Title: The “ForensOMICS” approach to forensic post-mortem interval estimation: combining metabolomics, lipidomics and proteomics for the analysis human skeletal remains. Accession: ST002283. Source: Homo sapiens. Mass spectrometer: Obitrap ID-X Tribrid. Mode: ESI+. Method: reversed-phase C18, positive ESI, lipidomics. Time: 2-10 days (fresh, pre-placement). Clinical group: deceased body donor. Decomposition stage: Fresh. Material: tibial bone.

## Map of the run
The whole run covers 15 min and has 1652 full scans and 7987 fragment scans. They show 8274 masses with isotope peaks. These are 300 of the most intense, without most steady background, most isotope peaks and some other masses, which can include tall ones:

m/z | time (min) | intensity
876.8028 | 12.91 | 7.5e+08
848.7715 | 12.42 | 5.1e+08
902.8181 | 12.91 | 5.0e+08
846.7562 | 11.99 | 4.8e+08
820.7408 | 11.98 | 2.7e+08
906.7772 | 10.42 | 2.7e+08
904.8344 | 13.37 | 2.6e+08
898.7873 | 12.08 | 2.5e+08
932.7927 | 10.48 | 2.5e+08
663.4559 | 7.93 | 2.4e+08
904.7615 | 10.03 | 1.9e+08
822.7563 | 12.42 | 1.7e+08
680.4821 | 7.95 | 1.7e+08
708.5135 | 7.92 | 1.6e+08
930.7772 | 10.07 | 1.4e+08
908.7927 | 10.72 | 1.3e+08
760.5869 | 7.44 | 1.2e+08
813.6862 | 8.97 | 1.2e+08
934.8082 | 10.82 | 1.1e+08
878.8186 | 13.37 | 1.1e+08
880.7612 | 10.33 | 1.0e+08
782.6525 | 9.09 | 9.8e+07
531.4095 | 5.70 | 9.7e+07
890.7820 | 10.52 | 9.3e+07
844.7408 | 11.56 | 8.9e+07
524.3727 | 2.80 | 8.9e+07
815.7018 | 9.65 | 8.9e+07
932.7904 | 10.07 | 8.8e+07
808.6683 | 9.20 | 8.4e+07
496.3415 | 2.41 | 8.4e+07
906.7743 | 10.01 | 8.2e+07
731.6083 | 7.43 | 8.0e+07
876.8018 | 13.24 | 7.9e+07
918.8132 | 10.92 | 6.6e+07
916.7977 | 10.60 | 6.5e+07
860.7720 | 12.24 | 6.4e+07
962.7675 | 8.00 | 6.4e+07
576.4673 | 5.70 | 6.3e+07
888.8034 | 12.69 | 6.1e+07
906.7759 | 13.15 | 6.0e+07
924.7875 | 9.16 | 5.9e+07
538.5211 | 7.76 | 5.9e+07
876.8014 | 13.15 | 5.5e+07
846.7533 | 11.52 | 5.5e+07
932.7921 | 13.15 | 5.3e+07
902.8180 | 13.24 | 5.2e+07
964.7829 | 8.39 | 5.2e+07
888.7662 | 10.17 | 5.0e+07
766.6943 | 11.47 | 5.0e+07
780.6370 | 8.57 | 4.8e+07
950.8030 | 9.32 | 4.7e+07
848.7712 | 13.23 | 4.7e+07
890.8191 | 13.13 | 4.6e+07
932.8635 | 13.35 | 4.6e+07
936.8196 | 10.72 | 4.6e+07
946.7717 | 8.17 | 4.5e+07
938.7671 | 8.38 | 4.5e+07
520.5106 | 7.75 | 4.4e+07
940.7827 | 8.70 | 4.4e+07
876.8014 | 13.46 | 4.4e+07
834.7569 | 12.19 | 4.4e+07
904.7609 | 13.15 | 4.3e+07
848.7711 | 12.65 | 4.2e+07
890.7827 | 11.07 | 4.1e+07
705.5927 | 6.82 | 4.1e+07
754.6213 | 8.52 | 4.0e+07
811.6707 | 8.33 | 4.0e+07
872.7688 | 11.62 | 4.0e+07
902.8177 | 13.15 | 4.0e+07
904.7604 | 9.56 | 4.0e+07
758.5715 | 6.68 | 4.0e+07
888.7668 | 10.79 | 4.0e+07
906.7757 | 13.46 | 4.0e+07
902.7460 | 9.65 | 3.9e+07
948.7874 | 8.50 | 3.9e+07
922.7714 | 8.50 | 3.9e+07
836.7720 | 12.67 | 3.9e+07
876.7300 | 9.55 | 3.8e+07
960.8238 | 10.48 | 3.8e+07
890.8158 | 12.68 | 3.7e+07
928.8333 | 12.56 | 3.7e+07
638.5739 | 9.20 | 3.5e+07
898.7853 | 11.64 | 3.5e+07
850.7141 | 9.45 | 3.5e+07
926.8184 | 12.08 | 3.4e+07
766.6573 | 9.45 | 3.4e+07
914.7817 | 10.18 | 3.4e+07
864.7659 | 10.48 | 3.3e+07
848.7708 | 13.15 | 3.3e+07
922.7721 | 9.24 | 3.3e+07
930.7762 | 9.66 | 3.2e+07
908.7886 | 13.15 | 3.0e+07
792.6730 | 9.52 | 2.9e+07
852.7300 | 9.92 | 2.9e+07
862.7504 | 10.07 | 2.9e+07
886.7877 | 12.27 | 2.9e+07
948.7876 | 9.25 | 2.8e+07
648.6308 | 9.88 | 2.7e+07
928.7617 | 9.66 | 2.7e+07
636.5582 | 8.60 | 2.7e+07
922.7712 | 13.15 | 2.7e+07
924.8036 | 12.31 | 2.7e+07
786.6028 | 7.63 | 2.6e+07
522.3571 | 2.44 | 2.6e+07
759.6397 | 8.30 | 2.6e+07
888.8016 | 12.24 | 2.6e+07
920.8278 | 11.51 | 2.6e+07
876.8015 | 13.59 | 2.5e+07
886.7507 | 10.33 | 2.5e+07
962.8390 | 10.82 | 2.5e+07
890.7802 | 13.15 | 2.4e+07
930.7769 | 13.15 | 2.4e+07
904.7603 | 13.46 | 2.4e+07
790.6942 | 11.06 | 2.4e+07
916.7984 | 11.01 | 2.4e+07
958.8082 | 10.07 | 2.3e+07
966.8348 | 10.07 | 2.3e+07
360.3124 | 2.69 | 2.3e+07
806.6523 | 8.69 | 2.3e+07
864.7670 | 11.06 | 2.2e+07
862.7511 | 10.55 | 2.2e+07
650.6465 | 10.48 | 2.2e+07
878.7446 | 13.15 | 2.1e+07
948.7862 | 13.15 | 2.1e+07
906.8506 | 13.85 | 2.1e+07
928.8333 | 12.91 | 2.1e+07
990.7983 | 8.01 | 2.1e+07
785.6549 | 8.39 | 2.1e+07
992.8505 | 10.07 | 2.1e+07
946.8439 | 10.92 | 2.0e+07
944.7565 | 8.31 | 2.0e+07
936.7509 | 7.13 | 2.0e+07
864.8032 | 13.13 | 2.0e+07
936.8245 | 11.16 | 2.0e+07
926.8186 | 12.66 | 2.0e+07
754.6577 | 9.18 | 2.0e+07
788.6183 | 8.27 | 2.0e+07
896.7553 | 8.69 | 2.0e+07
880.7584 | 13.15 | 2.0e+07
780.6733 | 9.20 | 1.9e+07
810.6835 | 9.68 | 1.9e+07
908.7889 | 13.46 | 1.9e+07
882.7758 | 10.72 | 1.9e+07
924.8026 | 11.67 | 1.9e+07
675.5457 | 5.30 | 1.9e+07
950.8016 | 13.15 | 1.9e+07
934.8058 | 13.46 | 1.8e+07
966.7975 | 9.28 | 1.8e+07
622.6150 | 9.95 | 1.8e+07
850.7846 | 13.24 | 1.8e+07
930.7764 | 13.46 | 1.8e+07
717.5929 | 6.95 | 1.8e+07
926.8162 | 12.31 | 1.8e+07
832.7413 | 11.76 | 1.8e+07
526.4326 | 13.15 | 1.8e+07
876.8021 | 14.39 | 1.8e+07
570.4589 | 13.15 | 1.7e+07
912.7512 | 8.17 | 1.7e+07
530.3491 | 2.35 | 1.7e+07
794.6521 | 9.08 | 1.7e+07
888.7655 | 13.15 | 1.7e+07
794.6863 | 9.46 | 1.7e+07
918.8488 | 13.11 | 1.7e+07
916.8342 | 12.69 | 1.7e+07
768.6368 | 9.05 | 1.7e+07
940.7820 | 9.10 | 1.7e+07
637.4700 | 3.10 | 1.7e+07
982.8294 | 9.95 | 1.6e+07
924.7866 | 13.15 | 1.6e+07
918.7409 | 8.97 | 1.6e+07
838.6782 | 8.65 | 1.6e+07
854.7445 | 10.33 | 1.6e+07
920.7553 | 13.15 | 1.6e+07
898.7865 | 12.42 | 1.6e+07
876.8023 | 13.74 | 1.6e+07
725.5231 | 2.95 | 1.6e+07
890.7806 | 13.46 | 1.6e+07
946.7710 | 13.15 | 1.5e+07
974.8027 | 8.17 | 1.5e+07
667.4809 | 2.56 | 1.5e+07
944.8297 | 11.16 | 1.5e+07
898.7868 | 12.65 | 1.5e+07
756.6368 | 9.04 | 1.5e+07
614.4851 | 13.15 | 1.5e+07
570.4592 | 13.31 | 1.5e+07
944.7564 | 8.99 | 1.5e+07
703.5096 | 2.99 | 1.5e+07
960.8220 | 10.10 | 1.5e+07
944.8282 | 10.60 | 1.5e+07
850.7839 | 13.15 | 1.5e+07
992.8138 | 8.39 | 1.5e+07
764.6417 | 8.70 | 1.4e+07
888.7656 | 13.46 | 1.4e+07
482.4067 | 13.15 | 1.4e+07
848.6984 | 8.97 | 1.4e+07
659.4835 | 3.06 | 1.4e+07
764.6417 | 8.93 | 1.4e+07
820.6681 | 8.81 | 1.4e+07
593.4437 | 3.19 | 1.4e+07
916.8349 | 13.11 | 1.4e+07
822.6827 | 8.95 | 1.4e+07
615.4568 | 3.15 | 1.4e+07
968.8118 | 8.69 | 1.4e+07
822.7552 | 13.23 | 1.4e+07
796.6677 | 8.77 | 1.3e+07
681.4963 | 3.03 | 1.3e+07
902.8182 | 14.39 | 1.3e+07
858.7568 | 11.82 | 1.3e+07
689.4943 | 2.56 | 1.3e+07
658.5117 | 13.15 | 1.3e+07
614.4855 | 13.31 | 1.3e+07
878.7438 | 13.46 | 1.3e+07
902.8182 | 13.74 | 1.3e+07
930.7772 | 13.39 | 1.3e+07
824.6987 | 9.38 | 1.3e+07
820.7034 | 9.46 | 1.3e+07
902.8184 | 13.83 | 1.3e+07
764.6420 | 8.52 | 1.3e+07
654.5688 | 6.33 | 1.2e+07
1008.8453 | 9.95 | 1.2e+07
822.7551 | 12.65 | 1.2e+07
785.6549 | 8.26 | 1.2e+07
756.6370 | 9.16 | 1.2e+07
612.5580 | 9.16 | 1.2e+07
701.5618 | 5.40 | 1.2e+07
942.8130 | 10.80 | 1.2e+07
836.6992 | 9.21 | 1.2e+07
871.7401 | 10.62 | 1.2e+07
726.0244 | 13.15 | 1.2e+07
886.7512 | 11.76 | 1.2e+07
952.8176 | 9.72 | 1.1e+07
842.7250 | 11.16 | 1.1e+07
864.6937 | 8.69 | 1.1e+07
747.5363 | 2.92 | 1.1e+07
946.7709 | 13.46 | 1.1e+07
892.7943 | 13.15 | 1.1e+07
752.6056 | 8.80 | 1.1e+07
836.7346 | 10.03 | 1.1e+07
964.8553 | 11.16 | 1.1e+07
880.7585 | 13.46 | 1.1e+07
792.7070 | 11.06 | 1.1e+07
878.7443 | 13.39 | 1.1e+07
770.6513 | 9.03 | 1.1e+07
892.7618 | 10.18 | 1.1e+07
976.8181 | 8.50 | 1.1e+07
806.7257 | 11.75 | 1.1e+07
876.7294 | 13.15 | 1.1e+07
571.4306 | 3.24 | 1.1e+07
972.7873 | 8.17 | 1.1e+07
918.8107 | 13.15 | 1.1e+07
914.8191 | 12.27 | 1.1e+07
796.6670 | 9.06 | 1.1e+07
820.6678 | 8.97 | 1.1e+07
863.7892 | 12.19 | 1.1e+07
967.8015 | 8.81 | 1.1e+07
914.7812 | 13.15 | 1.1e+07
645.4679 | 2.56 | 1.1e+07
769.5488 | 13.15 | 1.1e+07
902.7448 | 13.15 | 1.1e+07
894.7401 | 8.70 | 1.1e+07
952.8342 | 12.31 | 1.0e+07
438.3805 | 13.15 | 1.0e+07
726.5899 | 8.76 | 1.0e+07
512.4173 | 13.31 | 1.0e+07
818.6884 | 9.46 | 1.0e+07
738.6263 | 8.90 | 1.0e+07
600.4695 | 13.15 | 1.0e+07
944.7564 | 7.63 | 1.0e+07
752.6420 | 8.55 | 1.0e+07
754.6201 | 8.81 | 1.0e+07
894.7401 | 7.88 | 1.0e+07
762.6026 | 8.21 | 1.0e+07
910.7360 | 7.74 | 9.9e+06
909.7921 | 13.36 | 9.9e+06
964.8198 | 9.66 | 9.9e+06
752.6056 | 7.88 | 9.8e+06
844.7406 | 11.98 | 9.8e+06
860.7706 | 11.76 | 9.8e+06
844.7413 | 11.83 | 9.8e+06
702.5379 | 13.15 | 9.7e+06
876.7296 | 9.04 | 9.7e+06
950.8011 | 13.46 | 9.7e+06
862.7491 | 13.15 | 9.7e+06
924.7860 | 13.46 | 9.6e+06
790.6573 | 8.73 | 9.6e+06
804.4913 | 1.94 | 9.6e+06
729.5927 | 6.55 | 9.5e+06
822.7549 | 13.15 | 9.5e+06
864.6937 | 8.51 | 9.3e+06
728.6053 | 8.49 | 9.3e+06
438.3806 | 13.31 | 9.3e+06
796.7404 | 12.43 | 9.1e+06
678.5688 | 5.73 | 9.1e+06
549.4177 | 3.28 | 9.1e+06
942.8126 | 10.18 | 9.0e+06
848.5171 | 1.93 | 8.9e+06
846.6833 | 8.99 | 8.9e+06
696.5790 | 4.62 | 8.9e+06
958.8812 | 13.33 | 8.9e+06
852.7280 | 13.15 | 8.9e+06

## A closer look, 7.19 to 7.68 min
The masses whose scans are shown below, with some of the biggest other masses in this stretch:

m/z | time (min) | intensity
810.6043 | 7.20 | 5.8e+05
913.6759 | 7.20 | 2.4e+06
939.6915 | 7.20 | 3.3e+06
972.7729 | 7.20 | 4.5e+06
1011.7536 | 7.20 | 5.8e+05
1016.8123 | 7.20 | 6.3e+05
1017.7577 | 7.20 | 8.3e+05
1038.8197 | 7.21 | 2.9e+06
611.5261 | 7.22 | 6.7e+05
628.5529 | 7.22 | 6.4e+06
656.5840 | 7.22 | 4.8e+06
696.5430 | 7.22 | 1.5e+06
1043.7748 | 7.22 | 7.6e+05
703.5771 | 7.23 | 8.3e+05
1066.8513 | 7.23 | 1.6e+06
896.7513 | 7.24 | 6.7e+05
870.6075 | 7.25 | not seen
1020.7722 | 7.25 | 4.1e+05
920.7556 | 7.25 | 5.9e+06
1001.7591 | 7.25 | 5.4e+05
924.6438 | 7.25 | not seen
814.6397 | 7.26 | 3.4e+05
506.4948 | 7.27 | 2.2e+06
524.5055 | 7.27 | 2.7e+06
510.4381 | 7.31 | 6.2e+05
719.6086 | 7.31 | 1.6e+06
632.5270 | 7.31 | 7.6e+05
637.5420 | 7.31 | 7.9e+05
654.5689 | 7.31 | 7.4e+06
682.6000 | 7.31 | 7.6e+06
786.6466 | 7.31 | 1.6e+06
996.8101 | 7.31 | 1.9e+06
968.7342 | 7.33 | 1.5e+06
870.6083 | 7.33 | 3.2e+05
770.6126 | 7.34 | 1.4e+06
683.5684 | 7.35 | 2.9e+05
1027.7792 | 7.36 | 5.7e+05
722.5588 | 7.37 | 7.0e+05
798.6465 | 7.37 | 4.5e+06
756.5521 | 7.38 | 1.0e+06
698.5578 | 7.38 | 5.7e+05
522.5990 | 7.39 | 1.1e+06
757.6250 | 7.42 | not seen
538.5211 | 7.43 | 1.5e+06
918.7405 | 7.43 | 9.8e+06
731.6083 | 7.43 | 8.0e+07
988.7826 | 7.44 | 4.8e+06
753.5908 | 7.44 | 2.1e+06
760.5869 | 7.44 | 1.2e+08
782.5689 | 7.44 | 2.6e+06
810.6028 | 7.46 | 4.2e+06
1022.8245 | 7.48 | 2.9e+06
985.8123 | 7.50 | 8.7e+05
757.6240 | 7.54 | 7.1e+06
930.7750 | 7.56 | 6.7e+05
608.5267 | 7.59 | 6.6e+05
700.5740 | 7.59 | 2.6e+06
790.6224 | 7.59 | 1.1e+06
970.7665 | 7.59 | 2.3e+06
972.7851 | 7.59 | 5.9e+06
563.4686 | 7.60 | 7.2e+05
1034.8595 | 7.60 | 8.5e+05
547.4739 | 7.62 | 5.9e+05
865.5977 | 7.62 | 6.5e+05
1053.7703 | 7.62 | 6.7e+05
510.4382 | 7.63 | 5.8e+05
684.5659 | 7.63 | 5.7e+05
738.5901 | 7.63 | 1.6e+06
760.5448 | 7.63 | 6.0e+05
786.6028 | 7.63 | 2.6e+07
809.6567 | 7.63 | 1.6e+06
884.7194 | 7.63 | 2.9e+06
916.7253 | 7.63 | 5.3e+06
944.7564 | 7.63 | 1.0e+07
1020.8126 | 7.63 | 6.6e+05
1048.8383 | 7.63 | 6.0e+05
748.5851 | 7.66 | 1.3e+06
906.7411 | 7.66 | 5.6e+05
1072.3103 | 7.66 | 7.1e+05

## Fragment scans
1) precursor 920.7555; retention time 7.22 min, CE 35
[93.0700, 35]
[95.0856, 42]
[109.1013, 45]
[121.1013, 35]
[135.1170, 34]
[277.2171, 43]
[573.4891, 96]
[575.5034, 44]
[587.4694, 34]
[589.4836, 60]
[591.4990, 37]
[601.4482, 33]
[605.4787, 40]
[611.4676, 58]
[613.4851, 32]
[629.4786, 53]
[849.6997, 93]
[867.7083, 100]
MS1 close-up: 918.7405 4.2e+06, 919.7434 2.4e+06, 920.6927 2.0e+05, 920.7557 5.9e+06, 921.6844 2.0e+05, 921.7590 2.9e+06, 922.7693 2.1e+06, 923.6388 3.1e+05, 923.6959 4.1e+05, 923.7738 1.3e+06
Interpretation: Ion formula probably C55H102NO9+.
Peak assignments:
- 93.0700 = C7H9+
- 95.0856 = C7H11+
- 109.1013 = C8H13+
- 277.2171 = C18H29O2+
- 573.4891 = C37H65O4+
- 575.5034 = C37H67O4+
- 587.4694 = C37H63O5+
- 589.4836 = C37H65O5+
- 591.4990 = C37H67O5+
- 605.4787 = C37H65O6+
- 849.6997 = C55H93O6+
- 867.7083 = C55H95O7+ (2 H2O + NH3 lost)

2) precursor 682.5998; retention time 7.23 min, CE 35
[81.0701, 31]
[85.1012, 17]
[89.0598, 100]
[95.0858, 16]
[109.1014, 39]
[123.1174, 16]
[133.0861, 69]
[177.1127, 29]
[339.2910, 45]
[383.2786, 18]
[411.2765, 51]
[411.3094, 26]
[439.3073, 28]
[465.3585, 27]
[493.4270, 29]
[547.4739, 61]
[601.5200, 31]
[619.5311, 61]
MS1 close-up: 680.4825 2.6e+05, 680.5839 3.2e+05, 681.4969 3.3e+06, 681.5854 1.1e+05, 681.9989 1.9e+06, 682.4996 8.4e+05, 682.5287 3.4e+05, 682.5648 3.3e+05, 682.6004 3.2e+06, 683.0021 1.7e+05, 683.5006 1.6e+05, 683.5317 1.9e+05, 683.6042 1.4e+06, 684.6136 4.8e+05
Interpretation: C41H80NO6+; most likely C41H76O6 as [M+NH4]+. No structure assigned. The spectrum may be mixed.
Peak assignments:
- 81.0701 = C6H9+
- 85.1012 = C6H13+
- 95.0858 = C7H11+
- 109.1014 = C8H13+
- 123.1174 = C9H15+
- 339.2910 = C21H39O3+
- 383.2786 = C22H39O5+
- 411.3094 = C24H43O5+
- 493.4270 = C31H57O4+
- 601.5200 = C39H69O4+
- 619.5311 = C39H71O5+

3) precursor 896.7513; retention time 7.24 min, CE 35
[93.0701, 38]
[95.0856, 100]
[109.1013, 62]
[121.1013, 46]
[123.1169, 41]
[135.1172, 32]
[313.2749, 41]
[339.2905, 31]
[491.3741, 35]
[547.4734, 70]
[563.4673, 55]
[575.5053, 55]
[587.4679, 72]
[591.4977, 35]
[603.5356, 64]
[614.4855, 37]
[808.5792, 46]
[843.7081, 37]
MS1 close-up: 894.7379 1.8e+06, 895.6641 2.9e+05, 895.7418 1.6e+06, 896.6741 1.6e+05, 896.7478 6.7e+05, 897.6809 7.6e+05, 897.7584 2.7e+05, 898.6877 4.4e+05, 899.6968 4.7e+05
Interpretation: Fragments with one fitting formula: 123.1169 C9H15+, 109.1013 C8H13+, 95.0856 C7H11+, 93.0701 C7H9+.

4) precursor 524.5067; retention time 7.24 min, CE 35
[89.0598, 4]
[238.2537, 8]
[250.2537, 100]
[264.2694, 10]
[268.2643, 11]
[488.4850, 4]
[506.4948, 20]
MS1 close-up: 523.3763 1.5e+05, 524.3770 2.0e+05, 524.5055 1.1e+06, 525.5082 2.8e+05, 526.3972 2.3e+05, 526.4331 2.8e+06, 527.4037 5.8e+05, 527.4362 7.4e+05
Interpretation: C33H66NO3+; most likely C33H65NO3 as [M+H]+. No structure assigned. Likely class: Sphingolipids.
Peak assignments:
- 238.2537 = C16H32N+
- 250.2537 = C17H32N+
- 264.2694 = C18H34N+
- 268.2643 = C17H34NO+
- 488.4850 = C33H62NO+ (2 H2O lost)
- 506.4948 = C33H64NO2+ (H2O lost)

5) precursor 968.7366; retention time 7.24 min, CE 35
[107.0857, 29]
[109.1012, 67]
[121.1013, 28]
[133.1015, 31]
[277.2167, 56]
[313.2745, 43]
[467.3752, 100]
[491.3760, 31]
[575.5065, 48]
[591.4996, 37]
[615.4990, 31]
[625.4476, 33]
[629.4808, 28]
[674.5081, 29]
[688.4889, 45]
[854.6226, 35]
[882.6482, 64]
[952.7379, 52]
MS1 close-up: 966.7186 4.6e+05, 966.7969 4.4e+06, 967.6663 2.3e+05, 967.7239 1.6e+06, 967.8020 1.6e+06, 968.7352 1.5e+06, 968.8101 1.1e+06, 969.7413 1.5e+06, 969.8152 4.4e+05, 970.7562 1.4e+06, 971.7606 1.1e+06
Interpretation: Fragments with one fitting formula: 133.1015 C10H13+, 109.1012 C8H13+, 107.0857 C8H11+.

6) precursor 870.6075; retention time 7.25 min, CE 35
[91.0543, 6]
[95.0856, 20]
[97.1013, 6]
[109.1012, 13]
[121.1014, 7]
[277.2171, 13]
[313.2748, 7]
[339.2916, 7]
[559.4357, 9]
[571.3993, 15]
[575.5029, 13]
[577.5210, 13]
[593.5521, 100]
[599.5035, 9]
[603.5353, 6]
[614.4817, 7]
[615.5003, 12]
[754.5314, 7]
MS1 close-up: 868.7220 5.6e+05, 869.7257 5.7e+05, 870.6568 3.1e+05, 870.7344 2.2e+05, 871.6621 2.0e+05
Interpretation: [M+NH4]+ of PI 35:0, C44H85O13P (rule-based lipid annotation). Sum composition; the individual chains are not resolved.
Peak assignments:
- 91.0543 = C7H7+
- 95.0856 = C7H11+
- 97.1013 = C7H13+
- 109.1012 = C8H13+
- 277.2171 = C18H29O2+
- 313.2748 = C19H37O3+
- 571.3993 = C28H60O9P+
- 577.5210 = C37H69O4+
- 593.5521 = C38H73O4+

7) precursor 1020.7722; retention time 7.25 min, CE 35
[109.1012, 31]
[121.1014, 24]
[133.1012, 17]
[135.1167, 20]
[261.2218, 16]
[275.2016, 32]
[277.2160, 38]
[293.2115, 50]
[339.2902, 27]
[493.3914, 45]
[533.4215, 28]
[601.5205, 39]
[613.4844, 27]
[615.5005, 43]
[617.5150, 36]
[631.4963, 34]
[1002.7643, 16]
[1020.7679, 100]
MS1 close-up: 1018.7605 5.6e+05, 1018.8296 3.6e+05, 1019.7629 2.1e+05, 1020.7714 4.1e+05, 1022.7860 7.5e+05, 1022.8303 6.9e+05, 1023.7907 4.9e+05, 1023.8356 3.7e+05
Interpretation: Ion formula probably C59H106NO12+.
Peak assignments:
- 109.1012 = C8H13+
- 133.1012 = C10H13+
- 261.2218 = C18H29O+
- 275.2016 = C18H27O2+
- 277.2160 = C18H29O2+
- 293.2115 = C18H29O3+
- 339.2902 = C21H39O3+
- 493.3914 = C33H51NO2+•
- 601.5205 = C39H69O4+
- 613.4844 = C39H65O5+
- 615.5005 = C39H67O5+
- 617.5150 = C39H69O5+
- 631.4963 = C39H67O6+
- 1002.7643 = C59H104NO11+ (H2O lost)
- 1020.7679 = precursor

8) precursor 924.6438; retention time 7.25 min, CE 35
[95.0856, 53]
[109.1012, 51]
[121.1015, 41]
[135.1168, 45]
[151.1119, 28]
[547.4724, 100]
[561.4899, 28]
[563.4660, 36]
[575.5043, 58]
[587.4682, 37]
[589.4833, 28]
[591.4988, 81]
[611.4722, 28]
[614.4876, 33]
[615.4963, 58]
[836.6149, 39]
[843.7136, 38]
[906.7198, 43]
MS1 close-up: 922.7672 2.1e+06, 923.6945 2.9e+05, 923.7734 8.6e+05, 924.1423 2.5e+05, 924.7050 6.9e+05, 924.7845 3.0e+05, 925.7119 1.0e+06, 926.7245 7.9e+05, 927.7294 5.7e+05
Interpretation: Fragments with one fitting formula: 151.1119 C10H15O+, 109.1012 C8H13+, 95.0856 C7H11+.

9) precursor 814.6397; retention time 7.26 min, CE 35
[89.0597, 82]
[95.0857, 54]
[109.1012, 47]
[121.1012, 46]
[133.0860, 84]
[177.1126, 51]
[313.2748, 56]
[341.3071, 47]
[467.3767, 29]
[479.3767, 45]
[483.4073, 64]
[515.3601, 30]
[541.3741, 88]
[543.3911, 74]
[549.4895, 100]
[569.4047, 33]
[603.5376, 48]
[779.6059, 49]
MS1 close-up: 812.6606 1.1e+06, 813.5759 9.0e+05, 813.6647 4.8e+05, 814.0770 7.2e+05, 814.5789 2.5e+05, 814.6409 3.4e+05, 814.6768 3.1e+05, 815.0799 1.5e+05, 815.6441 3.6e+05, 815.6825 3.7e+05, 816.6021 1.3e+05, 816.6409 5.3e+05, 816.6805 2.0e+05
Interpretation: Fragments with one fitting formula: 133.0860 C6H13O3+, 109.1012 C8H13+, 95.0857 C7H11+, 89.0597 C4H9O2+. Possible markers: 133.0860 (polyethylene glycol unit), 89.0597 (polyethylene glycol unit). The spectrum may be mixed.

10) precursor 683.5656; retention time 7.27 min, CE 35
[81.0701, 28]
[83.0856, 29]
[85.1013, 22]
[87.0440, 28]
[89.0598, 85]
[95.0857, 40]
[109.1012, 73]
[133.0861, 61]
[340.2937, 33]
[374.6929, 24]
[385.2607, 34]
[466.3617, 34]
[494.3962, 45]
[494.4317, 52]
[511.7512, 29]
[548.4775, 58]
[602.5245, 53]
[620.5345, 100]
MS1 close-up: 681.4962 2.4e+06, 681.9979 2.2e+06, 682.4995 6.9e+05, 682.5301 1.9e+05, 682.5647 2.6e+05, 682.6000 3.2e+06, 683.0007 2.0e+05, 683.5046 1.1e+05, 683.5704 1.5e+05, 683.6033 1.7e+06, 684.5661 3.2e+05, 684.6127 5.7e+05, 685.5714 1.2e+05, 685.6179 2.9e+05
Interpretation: Fragments with one fitting formula: 133.0861 C6H13O3+, 109.1012 C8H13+, 95.0857 C7H11+, 89.0598 C4H9O2+, 87.0440 C4H7O2+, 85.1013 C6H13+, 83.0856 C6H11+, 81.0701 C6H9+. Possible markers: 133.0861 (polyethylene glycol unit), 89.0598 (polyethylene glycol unit). The spectrum may be mixed.

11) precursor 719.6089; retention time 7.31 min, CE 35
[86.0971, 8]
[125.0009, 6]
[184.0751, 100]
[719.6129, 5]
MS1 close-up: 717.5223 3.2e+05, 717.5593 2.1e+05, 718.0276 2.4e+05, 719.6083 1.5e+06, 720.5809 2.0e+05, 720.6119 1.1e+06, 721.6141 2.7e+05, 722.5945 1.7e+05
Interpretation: C40H84N2O6P+; most likely C40H83N2O6P as [M+H]+. No structure assigned. Likely class: Sphingolipids.
Peak assignments:
- 86.0971 = C5H12N+
- 184.0751 = C12H10NO+
- 719.6129 = precursor

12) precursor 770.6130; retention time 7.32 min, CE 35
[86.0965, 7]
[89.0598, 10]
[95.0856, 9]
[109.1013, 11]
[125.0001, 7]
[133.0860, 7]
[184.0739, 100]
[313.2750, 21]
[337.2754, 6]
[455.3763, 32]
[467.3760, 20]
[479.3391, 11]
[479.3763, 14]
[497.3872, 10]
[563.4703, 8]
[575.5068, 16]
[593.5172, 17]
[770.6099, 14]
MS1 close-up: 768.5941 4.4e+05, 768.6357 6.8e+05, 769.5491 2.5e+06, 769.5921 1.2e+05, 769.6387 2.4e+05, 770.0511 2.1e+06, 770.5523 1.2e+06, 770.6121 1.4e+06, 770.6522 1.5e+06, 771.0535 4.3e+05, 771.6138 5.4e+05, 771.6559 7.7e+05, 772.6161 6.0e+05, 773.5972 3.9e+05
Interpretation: Fragments with one fitting formula: 133.0860 C6H13O3+, 109.1013 C8H13+, 95.0856 C7H11+, 89.0598 C4H9O2+, 86.0965 C5H12N+. The spectrum may be mixed.

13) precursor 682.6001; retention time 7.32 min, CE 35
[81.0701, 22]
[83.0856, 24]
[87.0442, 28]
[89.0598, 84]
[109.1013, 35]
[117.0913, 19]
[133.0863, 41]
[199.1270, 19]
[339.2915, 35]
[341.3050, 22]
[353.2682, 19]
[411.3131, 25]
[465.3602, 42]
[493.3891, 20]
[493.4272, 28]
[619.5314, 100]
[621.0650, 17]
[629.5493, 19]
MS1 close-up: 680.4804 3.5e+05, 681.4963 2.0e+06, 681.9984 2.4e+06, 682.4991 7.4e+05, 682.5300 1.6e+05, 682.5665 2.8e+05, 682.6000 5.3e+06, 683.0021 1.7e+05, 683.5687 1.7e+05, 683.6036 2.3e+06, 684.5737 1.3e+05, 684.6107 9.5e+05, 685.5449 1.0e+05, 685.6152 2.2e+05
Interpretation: Ion formula probably C41H80NO6+.
Peak assignments:
- 81.0701 = C6H9+
- 83.0856 = C6H11+
- 87.0442 = C4H7O2+
- 109.1013 = C8H13+
- 117.0913 = C6H13O2+
- 339.2915 = C24H37N+•
- 341.3050 = C21H41O3+
- 353.2682 = C21H37O4+
- 493.4272 = C31H57O4+
- 619.5314 = C39H71O5+
- 629.5493 = C41H73O4+ (2 H2O + NH3 lost)

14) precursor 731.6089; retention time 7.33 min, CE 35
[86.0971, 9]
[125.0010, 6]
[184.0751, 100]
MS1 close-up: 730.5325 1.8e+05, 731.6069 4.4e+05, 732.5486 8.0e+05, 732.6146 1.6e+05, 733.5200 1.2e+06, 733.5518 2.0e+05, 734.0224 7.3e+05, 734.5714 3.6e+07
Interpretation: Ion formula C41H84N2O6P+; adduct and structure open.
Peak assignments:
- 86.0971 = C5H12N+
- 184.0751 = C12H10NO+

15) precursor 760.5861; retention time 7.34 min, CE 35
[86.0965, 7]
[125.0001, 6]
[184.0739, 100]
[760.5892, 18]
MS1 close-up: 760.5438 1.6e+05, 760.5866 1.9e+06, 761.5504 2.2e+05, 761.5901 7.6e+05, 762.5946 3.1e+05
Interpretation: PC 34:1, C42H82NO8P, [M+H]+; phosphatidylcholine by its class-specific fragments. Only the total of carbons and double bonds is known.
Peak assignments:
- 86.0965 = C5H12N+
- 125.0001 = C2H6O4P+
- 184.0739 = C5H15NO4P+
- 760.5892 = precursor

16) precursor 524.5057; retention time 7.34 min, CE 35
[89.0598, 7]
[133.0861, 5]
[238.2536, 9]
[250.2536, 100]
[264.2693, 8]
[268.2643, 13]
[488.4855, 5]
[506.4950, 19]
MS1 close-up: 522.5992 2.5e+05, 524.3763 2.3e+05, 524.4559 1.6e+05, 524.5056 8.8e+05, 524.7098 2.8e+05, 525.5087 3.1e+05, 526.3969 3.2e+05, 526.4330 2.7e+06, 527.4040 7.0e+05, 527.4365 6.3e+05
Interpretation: C33H66NO3+; most likely C33H65NO3 as [M+H]+. No structure assigned.
Peak assignments:
- 238.2536 = C16H32N+
- 250.2536 = C17H32N+
- 264.2693 = C18H34N+
- 268.2643 = C17H34NO+
- 506.4950 = C33H64NO2+ (H2O lost)

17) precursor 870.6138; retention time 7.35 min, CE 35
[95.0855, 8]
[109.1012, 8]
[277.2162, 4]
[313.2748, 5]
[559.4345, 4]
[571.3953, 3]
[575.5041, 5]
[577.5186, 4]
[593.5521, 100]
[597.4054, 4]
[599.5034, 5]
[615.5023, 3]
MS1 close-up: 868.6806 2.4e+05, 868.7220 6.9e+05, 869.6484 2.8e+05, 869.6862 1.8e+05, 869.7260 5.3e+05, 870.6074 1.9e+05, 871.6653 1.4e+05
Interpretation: [M+NH4]+ of PI 35:0, C44H85O13P.
Peak assignments:
- 95.0855 = C7H11+
- 109.1012 = C8H13+
- 313.2748 = C19H37O3+
- 593.5521 = C38H73O4+

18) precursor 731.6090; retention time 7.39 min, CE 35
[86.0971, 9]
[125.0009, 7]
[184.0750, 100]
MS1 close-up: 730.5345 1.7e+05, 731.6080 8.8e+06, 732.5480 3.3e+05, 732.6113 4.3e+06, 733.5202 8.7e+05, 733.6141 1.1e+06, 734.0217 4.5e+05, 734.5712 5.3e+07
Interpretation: Ion formula C41H84N2O6P+; adduct and structure open.
Peak assignments:
- 86.0971 = C5H12N+
- 184.0750 = C12H10NO+

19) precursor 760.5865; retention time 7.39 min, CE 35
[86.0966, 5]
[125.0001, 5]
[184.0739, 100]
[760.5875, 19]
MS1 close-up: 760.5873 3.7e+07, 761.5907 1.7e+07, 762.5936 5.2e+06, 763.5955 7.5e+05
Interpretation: C42H83NO8P+; most likely C42H82NO8P as [M+H]+. No structure assigned. Likely class: Glycerophospholipids.
Peak assignments:
- 86.0966 = C5H12N+
- 125.0001 = C2H6O4P+
- 184.0739 = C5H15NO4P+
- 760.5875 = precursor

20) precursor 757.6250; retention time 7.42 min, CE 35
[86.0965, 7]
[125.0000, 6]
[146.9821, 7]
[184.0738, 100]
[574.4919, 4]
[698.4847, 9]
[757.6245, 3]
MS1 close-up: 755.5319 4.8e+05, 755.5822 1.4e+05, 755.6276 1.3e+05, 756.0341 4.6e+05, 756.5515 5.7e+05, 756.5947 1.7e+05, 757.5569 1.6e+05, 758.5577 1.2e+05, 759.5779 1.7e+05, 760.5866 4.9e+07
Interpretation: [M+H]+ of SM 38:2;O2, C43H85N2O6P.
Peak assignments:
- 86.0965 = C5H12N+
- 125.0000 = C2H6O4P+
- 184.0738 = C5H15NO4P+
- 757.6245 = precursor

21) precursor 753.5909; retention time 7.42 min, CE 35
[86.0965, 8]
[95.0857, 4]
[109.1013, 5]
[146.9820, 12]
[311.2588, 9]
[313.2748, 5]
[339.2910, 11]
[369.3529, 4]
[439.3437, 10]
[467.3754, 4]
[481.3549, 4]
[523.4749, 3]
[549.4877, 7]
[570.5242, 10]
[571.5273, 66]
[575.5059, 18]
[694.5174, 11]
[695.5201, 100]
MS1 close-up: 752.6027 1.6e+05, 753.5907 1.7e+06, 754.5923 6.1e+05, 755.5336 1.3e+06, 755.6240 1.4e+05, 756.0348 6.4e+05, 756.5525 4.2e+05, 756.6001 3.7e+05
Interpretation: Likely the lipid SM 36:1;O2 (C41H83N2O6P, [M+Na]+).
Peak assignments:
- 86.0965 = C5H12N+
- 95.0857 = C7H11+
- 109.1013 = C8H13+
- 146.9820 = C2H5NaO4P+
- 369.3529 = C27H45+
- 694.5174 = C38H74NNaO6P+ (C3H9N lost)

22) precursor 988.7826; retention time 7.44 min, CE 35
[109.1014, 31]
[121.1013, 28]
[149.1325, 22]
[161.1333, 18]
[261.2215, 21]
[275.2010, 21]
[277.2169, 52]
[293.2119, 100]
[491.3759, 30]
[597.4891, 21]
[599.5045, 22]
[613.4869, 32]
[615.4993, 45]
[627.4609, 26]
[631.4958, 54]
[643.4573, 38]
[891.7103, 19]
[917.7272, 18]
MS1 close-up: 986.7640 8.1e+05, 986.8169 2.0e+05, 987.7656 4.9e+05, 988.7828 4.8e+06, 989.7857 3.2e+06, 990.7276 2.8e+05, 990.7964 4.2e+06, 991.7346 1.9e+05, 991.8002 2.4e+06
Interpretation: Ion formula probably C59H106NO10+.
Peak assignments:
- 109.1014 = C8H13+
- 149.1325 = C11H17+
- 161.1333 = C12H17+
- 261.2215 = C18H29O+
- 275.2010 = C18H27O2+
- 277.2169 = C18H29O2+
- 293.2119 = C18H29O3+
- 491.3759 = C33H49NO2+•
- 597.4891 = C39H65O4+
- 599.5045 = C39H67O4+
- 615.4993 = C39H67O5+
- 627.4609 = C39H63O6+
- 631.4958 = C39H67O6+
- 643.4573 = C39H63O7+
- 891.7103 = C57H95O7+
- 917.7272 = C59H97O7+

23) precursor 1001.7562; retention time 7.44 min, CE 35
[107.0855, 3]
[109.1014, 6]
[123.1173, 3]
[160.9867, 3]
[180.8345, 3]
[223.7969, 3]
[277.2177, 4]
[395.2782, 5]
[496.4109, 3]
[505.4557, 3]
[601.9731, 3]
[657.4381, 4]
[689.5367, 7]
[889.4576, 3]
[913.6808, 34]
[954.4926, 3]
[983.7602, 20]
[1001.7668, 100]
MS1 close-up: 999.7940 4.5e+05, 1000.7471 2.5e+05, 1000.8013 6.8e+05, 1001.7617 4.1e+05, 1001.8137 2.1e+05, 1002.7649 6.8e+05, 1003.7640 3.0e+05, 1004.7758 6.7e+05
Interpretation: Fragments with one fitting formula: 123.1173 C9H15+, 109.1014 C8H13+, 107.0855 C8H11+.

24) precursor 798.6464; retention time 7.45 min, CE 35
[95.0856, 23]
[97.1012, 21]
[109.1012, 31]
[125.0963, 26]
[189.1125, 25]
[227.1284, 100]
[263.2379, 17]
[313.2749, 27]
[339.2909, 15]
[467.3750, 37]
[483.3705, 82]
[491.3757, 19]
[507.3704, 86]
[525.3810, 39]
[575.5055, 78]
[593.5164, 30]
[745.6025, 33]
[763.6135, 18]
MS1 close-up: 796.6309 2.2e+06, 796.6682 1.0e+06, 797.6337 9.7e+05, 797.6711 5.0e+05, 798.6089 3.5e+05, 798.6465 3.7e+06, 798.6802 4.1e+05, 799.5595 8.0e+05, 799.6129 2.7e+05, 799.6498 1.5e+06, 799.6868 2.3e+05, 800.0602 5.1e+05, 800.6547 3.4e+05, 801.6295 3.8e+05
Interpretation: Ion formula probably C46H88NO9+.
Peak assignments:
- 95.0856 = C7H11+
- 97.1012 = C7H13+
- 109.1012 = C8H13+
- 125.0963 = C8H13O+
- 189.1125 = C9H17O4+
- 227.1284 = C12H19O4+
- 263.2379 = C18H31O+
- 313.2749 = C19H37O3+
- 339.2909 = C21H39O3+
- 467.3750 = C28H51O5+
- 483.3705 = C28H51O6+
- 525.3810 = C30H53O7+
- 575.5055 = C37H67O4+
- 593.5164 = C37H69O5+

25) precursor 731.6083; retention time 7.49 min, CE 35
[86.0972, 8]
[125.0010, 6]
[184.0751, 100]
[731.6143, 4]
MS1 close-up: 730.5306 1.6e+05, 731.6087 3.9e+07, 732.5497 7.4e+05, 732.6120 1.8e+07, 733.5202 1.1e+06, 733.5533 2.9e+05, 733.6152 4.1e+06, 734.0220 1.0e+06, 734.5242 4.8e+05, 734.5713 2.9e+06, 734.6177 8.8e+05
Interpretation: Elutes with scan 21, and the two masses fit one molecule, C41H83N2O6P, as [M+Na]+ there and [M+H]+ here. The ion is then C41H84N2O6P+.
Peak assignments:
- 86.0972 = C5H12N+
- 184.0751 = C12H10NO+
- 731.6143 = precursor

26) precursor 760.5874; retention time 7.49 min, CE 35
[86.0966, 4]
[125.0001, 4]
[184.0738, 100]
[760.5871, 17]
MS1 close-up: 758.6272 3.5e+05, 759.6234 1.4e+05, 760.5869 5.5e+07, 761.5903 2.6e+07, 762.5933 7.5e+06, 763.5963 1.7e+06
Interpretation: C42H83NO8P+; most likely C42H82NO8P as [M+H]+. No structure assigned.
Peak assignments:
- 184.0738 = C5H15NO4P+
- 760.5871 = precursor

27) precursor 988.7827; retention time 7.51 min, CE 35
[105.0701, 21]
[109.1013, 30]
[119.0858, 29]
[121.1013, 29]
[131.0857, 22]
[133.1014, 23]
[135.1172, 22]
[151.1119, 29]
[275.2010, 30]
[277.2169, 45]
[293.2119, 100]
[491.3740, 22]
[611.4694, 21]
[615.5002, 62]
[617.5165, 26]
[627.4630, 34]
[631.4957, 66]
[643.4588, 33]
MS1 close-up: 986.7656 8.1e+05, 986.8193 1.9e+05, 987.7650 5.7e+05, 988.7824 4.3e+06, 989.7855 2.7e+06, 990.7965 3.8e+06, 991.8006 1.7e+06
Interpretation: Ion formula probably C59H106NO10+.
Peak assignments:
- 105.0701 = C8H9+
- 109.1013 = C8H13+
- 119.0858 = C9H11+
- 131.0857 = C10H11+
- 133.1014 = C10H13+
- 151.1119 = C10H15O+
- 275.2010 = C18H27O2+
- 277.2169 = C18H29O2+
- 293.2119 = C18H29O3+
- 491.3740 = C30H51O5+
- 611.4694 = C39H63O5+
- 615.5002 = C39H67O5+
- 617.5165 = C39H69O5+
- 627.4630 = C39H63O6+
- 631.4957 = C39H67O6+
- 643.4588 = C39H63O7+

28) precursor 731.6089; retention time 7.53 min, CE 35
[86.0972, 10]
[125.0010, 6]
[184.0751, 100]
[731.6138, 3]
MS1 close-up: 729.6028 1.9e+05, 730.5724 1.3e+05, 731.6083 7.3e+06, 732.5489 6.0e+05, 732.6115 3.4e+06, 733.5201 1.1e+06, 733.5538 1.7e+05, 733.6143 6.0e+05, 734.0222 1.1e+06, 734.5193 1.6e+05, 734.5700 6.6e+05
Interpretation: Appears at about the same time as scan 21, and the two masses fit one molecule, C41H83N2O6P, as [M+Na]+ there and [M+H]+ here. That would make the ion C41H84N2O6P+.
Peak assignments:
- 86.0972 = C5H12N+
- 184.0751 = C12H10NO+
- 731.6138 = precursor

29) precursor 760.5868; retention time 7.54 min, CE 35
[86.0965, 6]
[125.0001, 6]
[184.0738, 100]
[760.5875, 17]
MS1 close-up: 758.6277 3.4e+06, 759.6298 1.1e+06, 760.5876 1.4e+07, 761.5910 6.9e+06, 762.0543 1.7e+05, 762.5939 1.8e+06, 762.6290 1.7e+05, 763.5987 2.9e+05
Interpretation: C42H83NO8P+; most likely C42H82NO8P as [M+H]+. No structure assigned. Likely class: Glycerophospholipids.
Peak assignments:
- 86.0965 = C5H12N+
- 125.0001 = C2H6O4P+
- 184.0738 = C5H15NO4P+
- 760.5875 = precursor

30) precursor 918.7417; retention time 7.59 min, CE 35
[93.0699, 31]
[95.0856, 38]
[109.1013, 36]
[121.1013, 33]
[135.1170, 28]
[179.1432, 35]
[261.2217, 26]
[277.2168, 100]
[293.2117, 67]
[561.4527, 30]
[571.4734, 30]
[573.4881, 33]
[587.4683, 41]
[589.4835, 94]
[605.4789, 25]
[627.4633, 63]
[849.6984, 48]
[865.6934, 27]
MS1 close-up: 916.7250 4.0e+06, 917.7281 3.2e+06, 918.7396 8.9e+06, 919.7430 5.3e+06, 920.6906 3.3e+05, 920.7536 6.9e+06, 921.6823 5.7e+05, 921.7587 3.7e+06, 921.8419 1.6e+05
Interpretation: Ion formula probably C55H100NO9+.
Peak assignments:
- 93.0699 = C7H9+
- 95.0856 = C7H11+
- 109.1013 = C8H13+
- 179.1432 = C12H19O+
- 261.2217 = C18H29O+
- 277.2168 = C18H29O2+
- 293.2117 = C18H29O3+
- 561.4527 = C35H61O5+
- 571.4734 = C37H63O4+
- 573.4881 = C37H65O4+
- 587.4683 = C37H63O5+
- 589.4835 = C37H65O5+
- 605.4789 = C37H65O6+
- 865.6934 = C55H93O7+ (2 H2O + NH3 lost)

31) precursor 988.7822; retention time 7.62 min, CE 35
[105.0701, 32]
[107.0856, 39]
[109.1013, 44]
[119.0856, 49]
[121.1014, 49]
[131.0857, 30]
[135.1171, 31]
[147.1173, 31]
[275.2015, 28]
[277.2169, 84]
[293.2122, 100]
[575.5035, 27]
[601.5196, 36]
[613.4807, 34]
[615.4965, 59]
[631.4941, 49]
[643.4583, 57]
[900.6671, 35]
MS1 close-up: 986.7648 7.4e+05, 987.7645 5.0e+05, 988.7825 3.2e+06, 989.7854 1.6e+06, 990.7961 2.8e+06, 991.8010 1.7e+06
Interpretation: Fragments with one fitting formula: 147.1173 C11H15+, 131.0857 C10H11+, 119.0856 C9H11+, 109.1013 C8H13+, 107.0856 C8H11+, 105.0701 C8H9+.

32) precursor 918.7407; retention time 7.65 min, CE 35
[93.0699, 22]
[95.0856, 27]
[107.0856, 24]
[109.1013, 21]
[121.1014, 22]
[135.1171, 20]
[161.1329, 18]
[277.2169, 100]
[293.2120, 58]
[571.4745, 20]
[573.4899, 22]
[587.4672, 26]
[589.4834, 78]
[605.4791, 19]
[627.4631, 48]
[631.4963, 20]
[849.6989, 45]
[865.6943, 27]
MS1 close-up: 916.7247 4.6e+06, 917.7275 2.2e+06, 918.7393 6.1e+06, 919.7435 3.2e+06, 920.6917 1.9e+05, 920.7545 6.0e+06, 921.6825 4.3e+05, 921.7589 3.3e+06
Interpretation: Ion formula probably C55H100NO9+.
Peak assignments:
- 93.0699 = C7H9+
- 95.0856 = C7H11+
- 107.0856 = C8H11+
- 109.1013 = C8H13+
- 161.1329 = C12H17+
- 277.2169 = C18H29O2+
- 293.2120 = C18H29O3+
- 571.4745 = C37H63O4+
- 573.4899 = C37H65O4+
- 587.4672 = C37H63O5+
- 589.4834 = C37H65O5+
- 605.4791 = C37H65O6+
- 631.4963 = C39H67O6+
- 865.6943 = C55H93O7+ (2 H2O + NH3 lost)

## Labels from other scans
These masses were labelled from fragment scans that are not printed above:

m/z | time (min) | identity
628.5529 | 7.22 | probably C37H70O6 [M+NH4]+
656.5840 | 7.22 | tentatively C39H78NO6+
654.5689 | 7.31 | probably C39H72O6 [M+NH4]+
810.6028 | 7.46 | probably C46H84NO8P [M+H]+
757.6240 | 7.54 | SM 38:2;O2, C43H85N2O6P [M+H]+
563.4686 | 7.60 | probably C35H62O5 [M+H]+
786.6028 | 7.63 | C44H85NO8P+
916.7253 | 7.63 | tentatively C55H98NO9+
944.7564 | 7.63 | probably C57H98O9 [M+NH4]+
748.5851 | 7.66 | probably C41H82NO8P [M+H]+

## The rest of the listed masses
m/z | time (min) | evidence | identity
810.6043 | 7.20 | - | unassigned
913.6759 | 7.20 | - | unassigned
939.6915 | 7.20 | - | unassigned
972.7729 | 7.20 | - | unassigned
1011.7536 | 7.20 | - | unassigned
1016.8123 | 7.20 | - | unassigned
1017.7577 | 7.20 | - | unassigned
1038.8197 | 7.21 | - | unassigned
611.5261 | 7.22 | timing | probably [M+H]+ of the molecule that gives 628.5529 (C37H70O6)
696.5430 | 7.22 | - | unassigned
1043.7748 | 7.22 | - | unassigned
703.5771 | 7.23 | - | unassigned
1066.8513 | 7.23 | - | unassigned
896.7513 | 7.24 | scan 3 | unassigned
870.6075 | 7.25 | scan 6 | PI 35:0, C44H85O13P [M+NH4]+ (not in the survey scan, so doubtful)
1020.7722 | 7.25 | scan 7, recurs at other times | tentatively C59H106NO12+ (perhaps background, or a peak's tail)
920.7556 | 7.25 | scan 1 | tentatively C55H102NO9+
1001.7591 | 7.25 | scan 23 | unassigned
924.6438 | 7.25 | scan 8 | unassigned
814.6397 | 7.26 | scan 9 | unassigned
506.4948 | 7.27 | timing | probably [M+H-H2O]+ of the molecule that gives 524.5055 (C33H65NO3)
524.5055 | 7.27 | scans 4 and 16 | probably C33H65NO3 [M+H]+
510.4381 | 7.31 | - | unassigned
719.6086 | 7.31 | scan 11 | probably C40H83N2O6P [M+H]+
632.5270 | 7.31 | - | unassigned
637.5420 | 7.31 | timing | probably [M+H]+ of the molecule that gives 654.5689 (C39H72O6)
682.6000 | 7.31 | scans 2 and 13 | probably C41H76O6 [M+NH4]+ (the spectrum may be mixed)
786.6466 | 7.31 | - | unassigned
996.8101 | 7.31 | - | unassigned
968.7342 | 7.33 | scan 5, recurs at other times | unassigned (perhaps background, or a peak's tail)
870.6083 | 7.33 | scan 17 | PI 35:0, C44H85O13P [M+NH4]+
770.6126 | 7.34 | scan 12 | unassigned
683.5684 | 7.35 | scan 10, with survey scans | probably an isotope peak of 682.5649
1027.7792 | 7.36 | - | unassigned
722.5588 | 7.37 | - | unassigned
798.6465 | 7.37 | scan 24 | tentatively C46H88NO9+
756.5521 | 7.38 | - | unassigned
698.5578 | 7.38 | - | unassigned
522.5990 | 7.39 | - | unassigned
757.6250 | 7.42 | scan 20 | SM 38:2;O2, C43H85N2O6P [M+H]+ (not in the survey scan, so doubtful)
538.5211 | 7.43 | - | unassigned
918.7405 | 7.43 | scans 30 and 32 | tentatively C55H100NO9+
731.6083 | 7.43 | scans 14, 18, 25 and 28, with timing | probably [M+H]+ of the molecule that gives 753.5908 (likely SM 36:1;O2)
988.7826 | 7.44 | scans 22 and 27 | tentatively C59H106NO10+
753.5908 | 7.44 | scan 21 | likely SM 36:1;O2, C41H83N2O6P [M+Na]+
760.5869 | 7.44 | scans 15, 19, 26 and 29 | PC 34:1, C42H82NO8P [M+H]+
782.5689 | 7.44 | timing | probably [M+Na]+ of the molecule that gives 760.5869 (PC 34:1)
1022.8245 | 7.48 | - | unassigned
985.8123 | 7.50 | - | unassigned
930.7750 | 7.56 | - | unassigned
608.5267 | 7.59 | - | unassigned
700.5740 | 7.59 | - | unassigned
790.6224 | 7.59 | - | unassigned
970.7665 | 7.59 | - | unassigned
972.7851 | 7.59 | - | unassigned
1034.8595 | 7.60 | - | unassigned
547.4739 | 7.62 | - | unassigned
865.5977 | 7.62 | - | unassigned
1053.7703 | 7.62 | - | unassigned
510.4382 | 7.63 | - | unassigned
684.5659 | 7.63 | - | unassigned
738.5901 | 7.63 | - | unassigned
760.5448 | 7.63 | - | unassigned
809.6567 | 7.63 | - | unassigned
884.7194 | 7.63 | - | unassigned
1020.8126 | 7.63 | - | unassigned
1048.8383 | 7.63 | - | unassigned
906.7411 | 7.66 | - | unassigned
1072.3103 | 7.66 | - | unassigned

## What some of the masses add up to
- At 7.22 min, 2 masses probably come from one molecule, C37H70O6: 628.5529 [M+NH4]+ and 611.5261 [M+H]+.
- At 7.27 min, 2 masses probably come from one molecule, C33H65NO3: 524.5055 [M+H]+ and 506.4948 [M+H-H2O]+.
- At 7.31 min, 2 masses probably come from one molecule, C39H72O6: 654.5689 [M+NH4]+ and 637.5420 [M+H]+.
- At 7.44 min, 2 masses probably come from one molecule, PC 34:1 (C42H82NO8P): 760.5869 [M+H]+ and 782.5689 [M+Na]+.
- At 7.44 min, 2 masses probably come from one molecule, likely SM 36:1;O2 (C41H83N2O6P): 753.5908 [M+Na]+ and 731.6083 [M+H]+.